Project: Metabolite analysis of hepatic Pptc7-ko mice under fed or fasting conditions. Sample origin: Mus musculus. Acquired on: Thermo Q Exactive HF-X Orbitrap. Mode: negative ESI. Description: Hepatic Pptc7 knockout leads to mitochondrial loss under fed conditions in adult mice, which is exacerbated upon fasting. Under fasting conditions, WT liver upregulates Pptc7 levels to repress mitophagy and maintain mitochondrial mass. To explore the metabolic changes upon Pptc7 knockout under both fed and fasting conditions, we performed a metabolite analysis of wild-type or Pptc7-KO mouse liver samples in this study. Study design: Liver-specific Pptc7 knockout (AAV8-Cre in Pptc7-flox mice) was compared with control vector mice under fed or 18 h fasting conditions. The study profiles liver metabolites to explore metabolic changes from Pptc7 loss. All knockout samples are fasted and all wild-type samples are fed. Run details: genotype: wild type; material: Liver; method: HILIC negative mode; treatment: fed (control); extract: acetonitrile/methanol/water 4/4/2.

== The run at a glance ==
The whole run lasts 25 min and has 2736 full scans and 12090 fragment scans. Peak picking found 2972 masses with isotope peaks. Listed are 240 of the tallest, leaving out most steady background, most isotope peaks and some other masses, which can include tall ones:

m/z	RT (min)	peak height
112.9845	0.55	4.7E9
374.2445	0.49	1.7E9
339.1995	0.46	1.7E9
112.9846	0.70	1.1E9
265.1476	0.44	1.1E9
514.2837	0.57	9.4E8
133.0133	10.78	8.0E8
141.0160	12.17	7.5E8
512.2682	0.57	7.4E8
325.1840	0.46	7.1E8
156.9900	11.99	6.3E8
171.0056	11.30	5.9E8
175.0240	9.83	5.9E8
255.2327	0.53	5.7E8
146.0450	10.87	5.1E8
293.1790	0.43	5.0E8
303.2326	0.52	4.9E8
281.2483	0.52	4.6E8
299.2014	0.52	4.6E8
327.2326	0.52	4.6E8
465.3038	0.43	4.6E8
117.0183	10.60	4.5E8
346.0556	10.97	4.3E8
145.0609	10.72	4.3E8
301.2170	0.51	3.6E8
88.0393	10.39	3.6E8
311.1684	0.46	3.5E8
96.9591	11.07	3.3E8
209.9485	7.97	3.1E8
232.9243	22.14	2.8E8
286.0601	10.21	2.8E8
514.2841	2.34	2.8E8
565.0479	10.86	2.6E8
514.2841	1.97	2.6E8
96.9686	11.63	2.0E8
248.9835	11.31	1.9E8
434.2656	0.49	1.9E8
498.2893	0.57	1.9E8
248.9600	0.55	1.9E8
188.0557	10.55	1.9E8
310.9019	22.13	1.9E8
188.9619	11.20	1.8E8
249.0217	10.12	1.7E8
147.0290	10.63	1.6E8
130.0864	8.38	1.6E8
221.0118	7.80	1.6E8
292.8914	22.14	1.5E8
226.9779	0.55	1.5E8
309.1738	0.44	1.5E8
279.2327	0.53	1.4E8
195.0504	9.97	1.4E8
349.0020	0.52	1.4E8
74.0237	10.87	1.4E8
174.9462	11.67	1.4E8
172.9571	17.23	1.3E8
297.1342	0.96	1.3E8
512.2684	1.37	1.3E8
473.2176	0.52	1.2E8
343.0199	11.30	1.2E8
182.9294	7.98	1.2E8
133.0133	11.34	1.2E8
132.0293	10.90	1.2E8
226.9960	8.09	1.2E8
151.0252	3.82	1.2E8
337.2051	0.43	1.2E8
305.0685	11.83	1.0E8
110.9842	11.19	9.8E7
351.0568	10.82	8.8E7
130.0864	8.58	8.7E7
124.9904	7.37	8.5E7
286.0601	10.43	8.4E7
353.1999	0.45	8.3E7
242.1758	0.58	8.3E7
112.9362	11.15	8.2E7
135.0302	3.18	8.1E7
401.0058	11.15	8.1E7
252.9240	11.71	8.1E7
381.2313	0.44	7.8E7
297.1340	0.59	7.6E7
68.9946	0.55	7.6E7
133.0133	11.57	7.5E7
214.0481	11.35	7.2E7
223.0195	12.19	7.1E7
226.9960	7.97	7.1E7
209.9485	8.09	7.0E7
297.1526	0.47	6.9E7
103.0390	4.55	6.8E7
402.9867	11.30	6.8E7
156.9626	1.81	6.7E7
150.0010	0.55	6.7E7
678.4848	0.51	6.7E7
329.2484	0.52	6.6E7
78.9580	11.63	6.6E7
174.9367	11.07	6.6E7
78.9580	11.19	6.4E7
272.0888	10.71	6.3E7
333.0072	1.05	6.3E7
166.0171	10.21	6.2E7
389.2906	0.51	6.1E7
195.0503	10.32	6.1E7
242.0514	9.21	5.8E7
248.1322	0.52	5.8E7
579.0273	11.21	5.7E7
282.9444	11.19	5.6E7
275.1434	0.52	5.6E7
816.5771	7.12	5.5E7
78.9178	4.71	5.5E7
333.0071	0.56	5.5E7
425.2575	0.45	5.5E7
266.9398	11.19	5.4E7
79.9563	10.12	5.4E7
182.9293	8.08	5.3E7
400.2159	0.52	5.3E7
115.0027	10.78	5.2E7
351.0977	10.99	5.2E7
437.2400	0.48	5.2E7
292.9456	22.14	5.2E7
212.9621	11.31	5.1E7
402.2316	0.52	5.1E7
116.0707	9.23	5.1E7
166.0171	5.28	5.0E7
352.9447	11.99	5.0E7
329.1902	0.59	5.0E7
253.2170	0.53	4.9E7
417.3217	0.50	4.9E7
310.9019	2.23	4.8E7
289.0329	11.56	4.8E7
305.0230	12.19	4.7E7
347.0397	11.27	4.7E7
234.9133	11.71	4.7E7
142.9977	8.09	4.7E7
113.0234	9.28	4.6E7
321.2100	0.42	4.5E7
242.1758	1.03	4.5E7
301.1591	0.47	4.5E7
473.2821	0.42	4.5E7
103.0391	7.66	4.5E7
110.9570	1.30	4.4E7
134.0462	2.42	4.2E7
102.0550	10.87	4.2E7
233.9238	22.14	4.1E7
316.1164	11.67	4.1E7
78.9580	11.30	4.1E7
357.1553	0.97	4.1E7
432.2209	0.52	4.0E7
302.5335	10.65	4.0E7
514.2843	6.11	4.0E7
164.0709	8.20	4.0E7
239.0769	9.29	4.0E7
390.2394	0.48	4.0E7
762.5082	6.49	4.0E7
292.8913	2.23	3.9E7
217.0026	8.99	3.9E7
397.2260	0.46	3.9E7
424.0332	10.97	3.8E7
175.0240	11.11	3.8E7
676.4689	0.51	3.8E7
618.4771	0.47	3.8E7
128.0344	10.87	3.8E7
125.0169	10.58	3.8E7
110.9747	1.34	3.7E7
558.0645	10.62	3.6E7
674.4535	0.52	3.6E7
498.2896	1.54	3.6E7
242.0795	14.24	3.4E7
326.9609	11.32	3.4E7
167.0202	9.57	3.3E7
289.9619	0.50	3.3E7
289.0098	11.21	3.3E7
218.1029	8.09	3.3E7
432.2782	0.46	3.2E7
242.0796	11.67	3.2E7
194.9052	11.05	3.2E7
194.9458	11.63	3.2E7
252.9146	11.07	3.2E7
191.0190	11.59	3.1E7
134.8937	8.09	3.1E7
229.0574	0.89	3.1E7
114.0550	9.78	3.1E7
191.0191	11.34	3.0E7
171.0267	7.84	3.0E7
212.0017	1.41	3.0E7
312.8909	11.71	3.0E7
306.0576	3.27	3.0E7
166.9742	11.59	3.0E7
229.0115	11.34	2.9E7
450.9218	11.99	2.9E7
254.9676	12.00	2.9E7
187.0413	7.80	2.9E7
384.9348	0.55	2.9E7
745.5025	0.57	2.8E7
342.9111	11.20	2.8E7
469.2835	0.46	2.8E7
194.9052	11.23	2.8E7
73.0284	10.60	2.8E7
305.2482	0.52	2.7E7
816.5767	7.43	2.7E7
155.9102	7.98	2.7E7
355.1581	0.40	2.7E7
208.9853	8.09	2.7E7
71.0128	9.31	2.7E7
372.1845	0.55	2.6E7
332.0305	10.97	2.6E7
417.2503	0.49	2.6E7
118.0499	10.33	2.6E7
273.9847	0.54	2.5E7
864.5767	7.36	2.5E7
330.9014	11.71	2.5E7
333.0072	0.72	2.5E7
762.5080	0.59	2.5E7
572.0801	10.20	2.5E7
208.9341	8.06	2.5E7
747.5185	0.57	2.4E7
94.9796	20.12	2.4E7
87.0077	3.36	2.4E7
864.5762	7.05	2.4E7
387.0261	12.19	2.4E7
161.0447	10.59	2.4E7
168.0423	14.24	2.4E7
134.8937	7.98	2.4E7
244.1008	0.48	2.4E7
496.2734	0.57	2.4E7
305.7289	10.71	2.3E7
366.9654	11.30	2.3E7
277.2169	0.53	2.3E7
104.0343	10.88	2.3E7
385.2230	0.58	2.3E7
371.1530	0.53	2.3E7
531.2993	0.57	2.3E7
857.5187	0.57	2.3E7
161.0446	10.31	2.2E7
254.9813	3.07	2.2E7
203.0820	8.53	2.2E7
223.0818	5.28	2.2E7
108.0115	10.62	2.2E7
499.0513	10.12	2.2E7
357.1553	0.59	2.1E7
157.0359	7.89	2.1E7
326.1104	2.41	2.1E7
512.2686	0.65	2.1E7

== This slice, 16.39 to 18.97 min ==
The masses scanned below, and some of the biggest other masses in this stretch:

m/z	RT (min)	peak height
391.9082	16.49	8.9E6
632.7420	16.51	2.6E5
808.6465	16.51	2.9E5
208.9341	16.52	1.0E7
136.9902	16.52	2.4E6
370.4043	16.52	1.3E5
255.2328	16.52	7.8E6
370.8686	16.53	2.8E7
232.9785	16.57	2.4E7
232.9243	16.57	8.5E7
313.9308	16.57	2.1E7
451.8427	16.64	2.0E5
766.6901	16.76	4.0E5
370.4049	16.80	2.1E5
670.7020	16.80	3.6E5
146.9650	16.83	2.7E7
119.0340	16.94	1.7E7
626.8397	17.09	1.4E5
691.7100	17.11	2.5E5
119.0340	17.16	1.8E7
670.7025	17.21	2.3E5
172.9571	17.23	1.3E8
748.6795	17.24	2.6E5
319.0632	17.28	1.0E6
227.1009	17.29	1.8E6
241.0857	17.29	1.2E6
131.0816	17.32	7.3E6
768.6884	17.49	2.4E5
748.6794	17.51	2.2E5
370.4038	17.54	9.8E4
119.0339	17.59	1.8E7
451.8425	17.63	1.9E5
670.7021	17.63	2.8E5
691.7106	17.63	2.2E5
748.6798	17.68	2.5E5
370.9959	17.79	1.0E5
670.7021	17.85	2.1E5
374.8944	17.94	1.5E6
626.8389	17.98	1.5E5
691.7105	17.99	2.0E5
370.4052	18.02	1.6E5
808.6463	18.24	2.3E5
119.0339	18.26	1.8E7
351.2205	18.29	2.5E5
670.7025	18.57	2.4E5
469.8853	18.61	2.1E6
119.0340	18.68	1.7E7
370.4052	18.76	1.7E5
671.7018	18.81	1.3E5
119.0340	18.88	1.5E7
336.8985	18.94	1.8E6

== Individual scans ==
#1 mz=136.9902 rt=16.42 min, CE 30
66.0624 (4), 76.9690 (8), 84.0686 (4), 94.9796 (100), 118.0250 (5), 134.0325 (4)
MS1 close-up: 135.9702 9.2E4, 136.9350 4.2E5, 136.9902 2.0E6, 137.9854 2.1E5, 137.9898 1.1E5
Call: Ion formula probably C3H5O4S-.
Peak assignments:
- m/z 94.9796 CH3O3S- loss of C2H2O
- m/z 76.9690 CHO2S- loss of C2H4O2

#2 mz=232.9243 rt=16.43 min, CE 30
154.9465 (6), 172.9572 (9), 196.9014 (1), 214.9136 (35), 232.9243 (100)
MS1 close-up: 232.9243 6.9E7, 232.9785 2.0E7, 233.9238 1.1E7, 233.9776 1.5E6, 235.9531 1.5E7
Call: Reads as inorganic or metal-containing ion.

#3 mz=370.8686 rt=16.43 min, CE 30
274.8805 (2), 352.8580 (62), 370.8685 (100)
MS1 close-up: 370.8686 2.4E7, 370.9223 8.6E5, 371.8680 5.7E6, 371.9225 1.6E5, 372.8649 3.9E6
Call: Reads as inorganic or metal-containing ion.

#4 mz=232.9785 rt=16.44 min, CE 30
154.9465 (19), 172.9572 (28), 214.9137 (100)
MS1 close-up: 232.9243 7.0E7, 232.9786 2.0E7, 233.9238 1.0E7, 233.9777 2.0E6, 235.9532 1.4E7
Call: Reads as inorganic or metal-containing ion. The spectrum may be mixed.

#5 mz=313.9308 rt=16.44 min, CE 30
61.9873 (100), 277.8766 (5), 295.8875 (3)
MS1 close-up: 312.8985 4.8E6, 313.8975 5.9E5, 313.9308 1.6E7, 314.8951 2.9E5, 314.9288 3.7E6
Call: Reads as inorganic or metal-containing ion.

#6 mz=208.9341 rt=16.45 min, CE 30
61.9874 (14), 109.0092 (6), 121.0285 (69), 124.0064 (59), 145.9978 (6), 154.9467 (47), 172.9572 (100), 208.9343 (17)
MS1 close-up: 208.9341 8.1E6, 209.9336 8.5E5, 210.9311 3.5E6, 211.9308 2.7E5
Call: Reads as metal adduct ion.

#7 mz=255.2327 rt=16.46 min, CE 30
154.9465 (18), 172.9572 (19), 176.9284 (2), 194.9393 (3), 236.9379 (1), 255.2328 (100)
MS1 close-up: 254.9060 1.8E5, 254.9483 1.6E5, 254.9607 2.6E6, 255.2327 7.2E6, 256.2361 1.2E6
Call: Ion formula probably C16H31O2-.

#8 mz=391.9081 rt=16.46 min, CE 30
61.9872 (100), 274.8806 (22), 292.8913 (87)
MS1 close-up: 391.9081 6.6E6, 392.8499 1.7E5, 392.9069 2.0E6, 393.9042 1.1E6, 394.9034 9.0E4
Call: Reads as inorganic or metal-containing ion.

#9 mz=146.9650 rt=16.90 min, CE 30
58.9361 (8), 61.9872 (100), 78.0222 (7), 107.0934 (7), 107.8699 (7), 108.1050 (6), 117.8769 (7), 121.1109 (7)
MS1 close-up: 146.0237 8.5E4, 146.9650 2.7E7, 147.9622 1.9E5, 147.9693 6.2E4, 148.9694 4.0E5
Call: Reads as inorganic or metal-containing ion.

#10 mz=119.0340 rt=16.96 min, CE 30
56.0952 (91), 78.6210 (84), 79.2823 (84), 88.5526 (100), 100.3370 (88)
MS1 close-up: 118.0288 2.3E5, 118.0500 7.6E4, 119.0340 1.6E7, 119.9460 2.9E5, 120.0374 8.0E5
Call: Ion formula probably C4H7O4-. This ion alone may not settle the call. Some main peaks are unassigned, so the spectrum may be mixed.

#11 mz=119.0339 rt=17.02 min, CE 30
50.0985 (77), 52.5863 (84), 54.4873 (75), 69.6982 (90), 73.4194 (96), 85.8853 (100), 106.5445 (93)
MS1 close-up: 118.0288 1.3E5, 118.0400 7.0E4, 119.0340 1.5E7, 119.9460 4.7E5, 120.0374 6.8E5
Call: Ion formula probably C4H7O4-. This ion alone may not settle the call. Some main peaks are unassigned, so the spectrum may be mixed.

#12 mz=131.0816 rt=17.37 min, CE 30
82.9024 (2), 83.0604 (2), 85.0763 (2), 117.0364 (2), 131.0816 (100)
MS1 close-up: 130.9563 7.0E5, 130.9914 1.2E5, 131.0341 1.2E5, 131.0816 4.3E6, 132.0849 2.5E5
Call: Ion formula probably C5H11N2O2-.
Peak assignments:
- m/z 131.0816 C5H11N2O2- (precursor)
- m/z 85.0763 C4H9N2- loss of CH2O2
- m/z 83.0604 C4H7N2- loss of CH4O2

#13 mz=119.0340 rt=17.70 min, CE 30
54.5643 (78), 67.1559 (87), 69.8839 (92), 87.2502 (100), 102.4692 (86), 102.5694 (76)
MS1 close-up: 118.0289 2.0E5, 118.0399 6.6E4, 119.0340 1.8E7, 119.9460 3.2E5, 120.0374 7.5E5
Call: Ion formula probably C4H7O4-. This ion alone may not settle the call. Some main peaks are unassigned, so the spectrum may be mixed.

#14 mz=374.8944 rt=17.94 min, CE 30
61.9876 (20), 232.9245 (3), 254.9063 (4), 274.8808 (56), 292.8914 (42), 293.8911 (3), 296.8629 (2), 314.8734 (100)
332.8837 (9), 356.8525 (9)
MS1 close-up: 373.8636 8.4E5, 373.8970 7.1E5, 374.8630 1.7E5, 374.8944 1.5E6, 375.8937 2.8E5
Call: Reads as inorganic or metal-containing ion.

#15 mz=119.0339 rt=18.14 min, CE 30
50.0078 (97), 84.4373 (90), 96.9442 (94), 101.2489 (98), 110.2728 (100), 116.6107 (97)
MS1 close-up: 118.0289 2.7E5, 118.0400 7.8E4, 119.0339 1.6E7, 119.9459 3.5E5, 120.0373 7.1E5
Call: Ion formula probably C4H7O4-. This ion alone may not settle the call. Some main peaks are unassigned, so the spectrum may be mixed.

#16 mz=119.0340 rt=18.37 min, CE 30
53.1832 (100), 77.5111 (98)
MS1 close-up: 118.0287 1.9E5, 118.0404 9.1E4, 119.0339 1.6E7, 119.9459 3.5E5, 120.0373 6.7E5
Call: Ion formula probably C4H7O4-. This ion alone may not settle the call. Some main peaks are unassigned, so the spectrum may be mixed.

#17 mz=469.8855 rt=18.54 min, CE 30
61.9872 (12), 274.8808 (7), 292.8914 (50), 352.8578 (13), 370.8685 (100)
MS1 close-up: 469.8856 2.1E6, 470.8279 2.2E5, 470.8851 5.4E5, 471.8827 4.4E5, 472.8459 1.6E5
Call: Reads as inorganic or metal-containing ion.

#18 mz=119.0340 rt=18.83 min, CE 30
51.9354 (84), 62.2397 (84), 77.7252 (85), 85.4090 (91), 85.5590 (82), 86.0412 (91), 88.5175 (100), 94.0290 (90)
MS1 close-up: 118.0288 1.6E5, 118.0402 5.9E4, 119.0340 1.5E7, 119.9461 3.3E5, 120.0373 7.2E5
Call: Ion formula probably C4H7O4-. This ion alone may not settle the call. Some main peaks are unassigned, so the spectrum may be mixed.

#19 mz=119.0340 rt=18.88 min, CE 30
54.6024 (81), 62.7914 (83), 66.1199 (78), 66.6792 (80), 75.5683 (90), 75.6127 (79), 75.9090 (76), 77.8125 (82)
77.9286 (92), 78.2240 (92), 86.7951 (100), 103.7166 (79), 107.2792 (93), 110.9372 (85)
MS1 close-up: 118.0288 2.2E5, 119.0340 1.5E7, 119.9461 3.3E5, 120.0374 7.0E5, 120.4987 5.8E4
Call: Ion formula probably C4H7O4-. This ion alone may not settle the call. Some main peaks are unassigned, so the spectrum may be mixed.

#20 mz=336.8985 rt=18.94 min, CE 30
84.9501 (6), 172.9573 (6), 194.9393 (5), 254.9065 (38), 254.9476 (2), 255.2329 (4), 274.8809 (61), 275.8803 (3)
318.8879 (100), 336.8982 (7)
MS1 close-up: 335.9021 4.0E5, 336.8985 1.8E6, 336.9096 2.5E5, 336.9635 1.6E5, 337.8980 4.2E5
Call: Reads as inorganic or metal-containing ion.

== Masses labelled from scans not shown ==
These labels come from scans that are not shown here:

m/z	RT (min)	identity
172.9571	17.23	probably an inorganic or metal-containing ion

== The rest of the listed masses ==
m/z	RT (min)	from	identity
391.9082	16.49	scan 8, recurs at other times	probably an inorganic or metal-containing ion (perhaps background, or a peak's tail)
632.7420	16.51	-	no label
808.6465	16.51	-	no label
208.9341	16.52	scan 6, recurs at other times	probably a metal adduct ion (perhaps background, or a peak's tail)
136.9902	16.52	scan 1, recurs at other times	tentatively C3H5O4S- (perhaps background, or a peak's tail)
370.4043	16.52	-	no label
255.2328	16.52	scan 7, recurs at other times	tentatively C16H31O2- (perhaps background, or a peak's tail)
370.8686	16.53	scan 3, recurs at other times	probably an inorganic or metal-containing ion (perhaps background, or a peak's tail)
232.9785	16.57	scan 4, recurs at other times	probably an inorganic or metal-containing ion (perhaps background, or a peak's tail)
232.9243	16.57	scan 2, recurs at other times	probably an inorganic or metal-containing ion (perhaps background, or a peak's tail)
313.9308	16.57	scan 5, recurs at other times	probably an inorganic or metal-containing ion (perhaps background, or a peak's tail)
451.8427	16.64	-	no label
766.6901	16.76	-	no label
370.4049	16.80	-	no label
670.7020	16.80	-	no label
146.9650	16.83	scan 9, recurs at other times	probably an inorganic or metal-containing ion (perhaps background, or a peak's tail)
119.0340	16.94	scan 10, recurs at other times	tentatively C4H7O4- (the spectrum may be mixed) (perhaps background, or a peak's tail)
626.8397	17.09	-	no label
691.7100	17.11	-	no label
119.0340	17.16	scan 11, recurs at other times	tentatively C4H7O4- (the spectrum may be mixed) (perhaps background, or a peak's tail)
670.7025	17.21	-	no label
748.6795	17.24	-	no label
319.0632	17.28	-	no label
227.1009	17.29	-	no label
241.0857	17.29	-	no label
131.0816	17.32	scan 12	tentatively C5H11N2O2-
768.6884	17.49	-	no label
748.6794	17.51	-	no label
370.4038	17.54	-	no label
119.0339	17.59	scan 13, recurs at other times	tentatively C4H7O4- (the spectrum may be mixed) (perhaps background, or a peak's tail)
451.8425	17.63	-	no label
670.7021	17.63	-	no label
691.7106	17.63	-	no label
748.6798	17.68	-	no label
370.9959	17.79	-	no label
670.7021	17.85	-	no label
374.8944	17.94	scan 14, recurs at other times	probably an inorganic or metal-containing ion (perhaps background, or a peak's tail)
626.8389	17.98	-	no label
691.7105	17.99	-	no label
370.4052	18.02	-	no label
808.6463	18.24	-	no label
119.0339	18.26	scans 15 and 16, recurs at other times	tentatively C4H7O4- (the spectrum may be mixed) (perhaps background, or a peak's tail)
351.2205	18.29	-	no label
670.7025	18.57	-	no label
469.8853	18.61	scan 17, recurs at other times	probably an inorganic or metal-containing ion (perhaps background, or a peak's tail)
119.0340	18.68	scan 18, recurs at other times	tentatively C4H7O4- (the spectrum may be mixed) (perhaps background, or a peak's tail)
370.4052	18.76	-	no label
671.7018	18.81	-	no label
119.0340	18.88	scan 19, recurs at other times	tentatively C4H7O4- (the spectrum may be mixed) (perhaps background, or a peak's tail)
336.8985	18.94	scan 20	probably an inorganic or metal-containing ion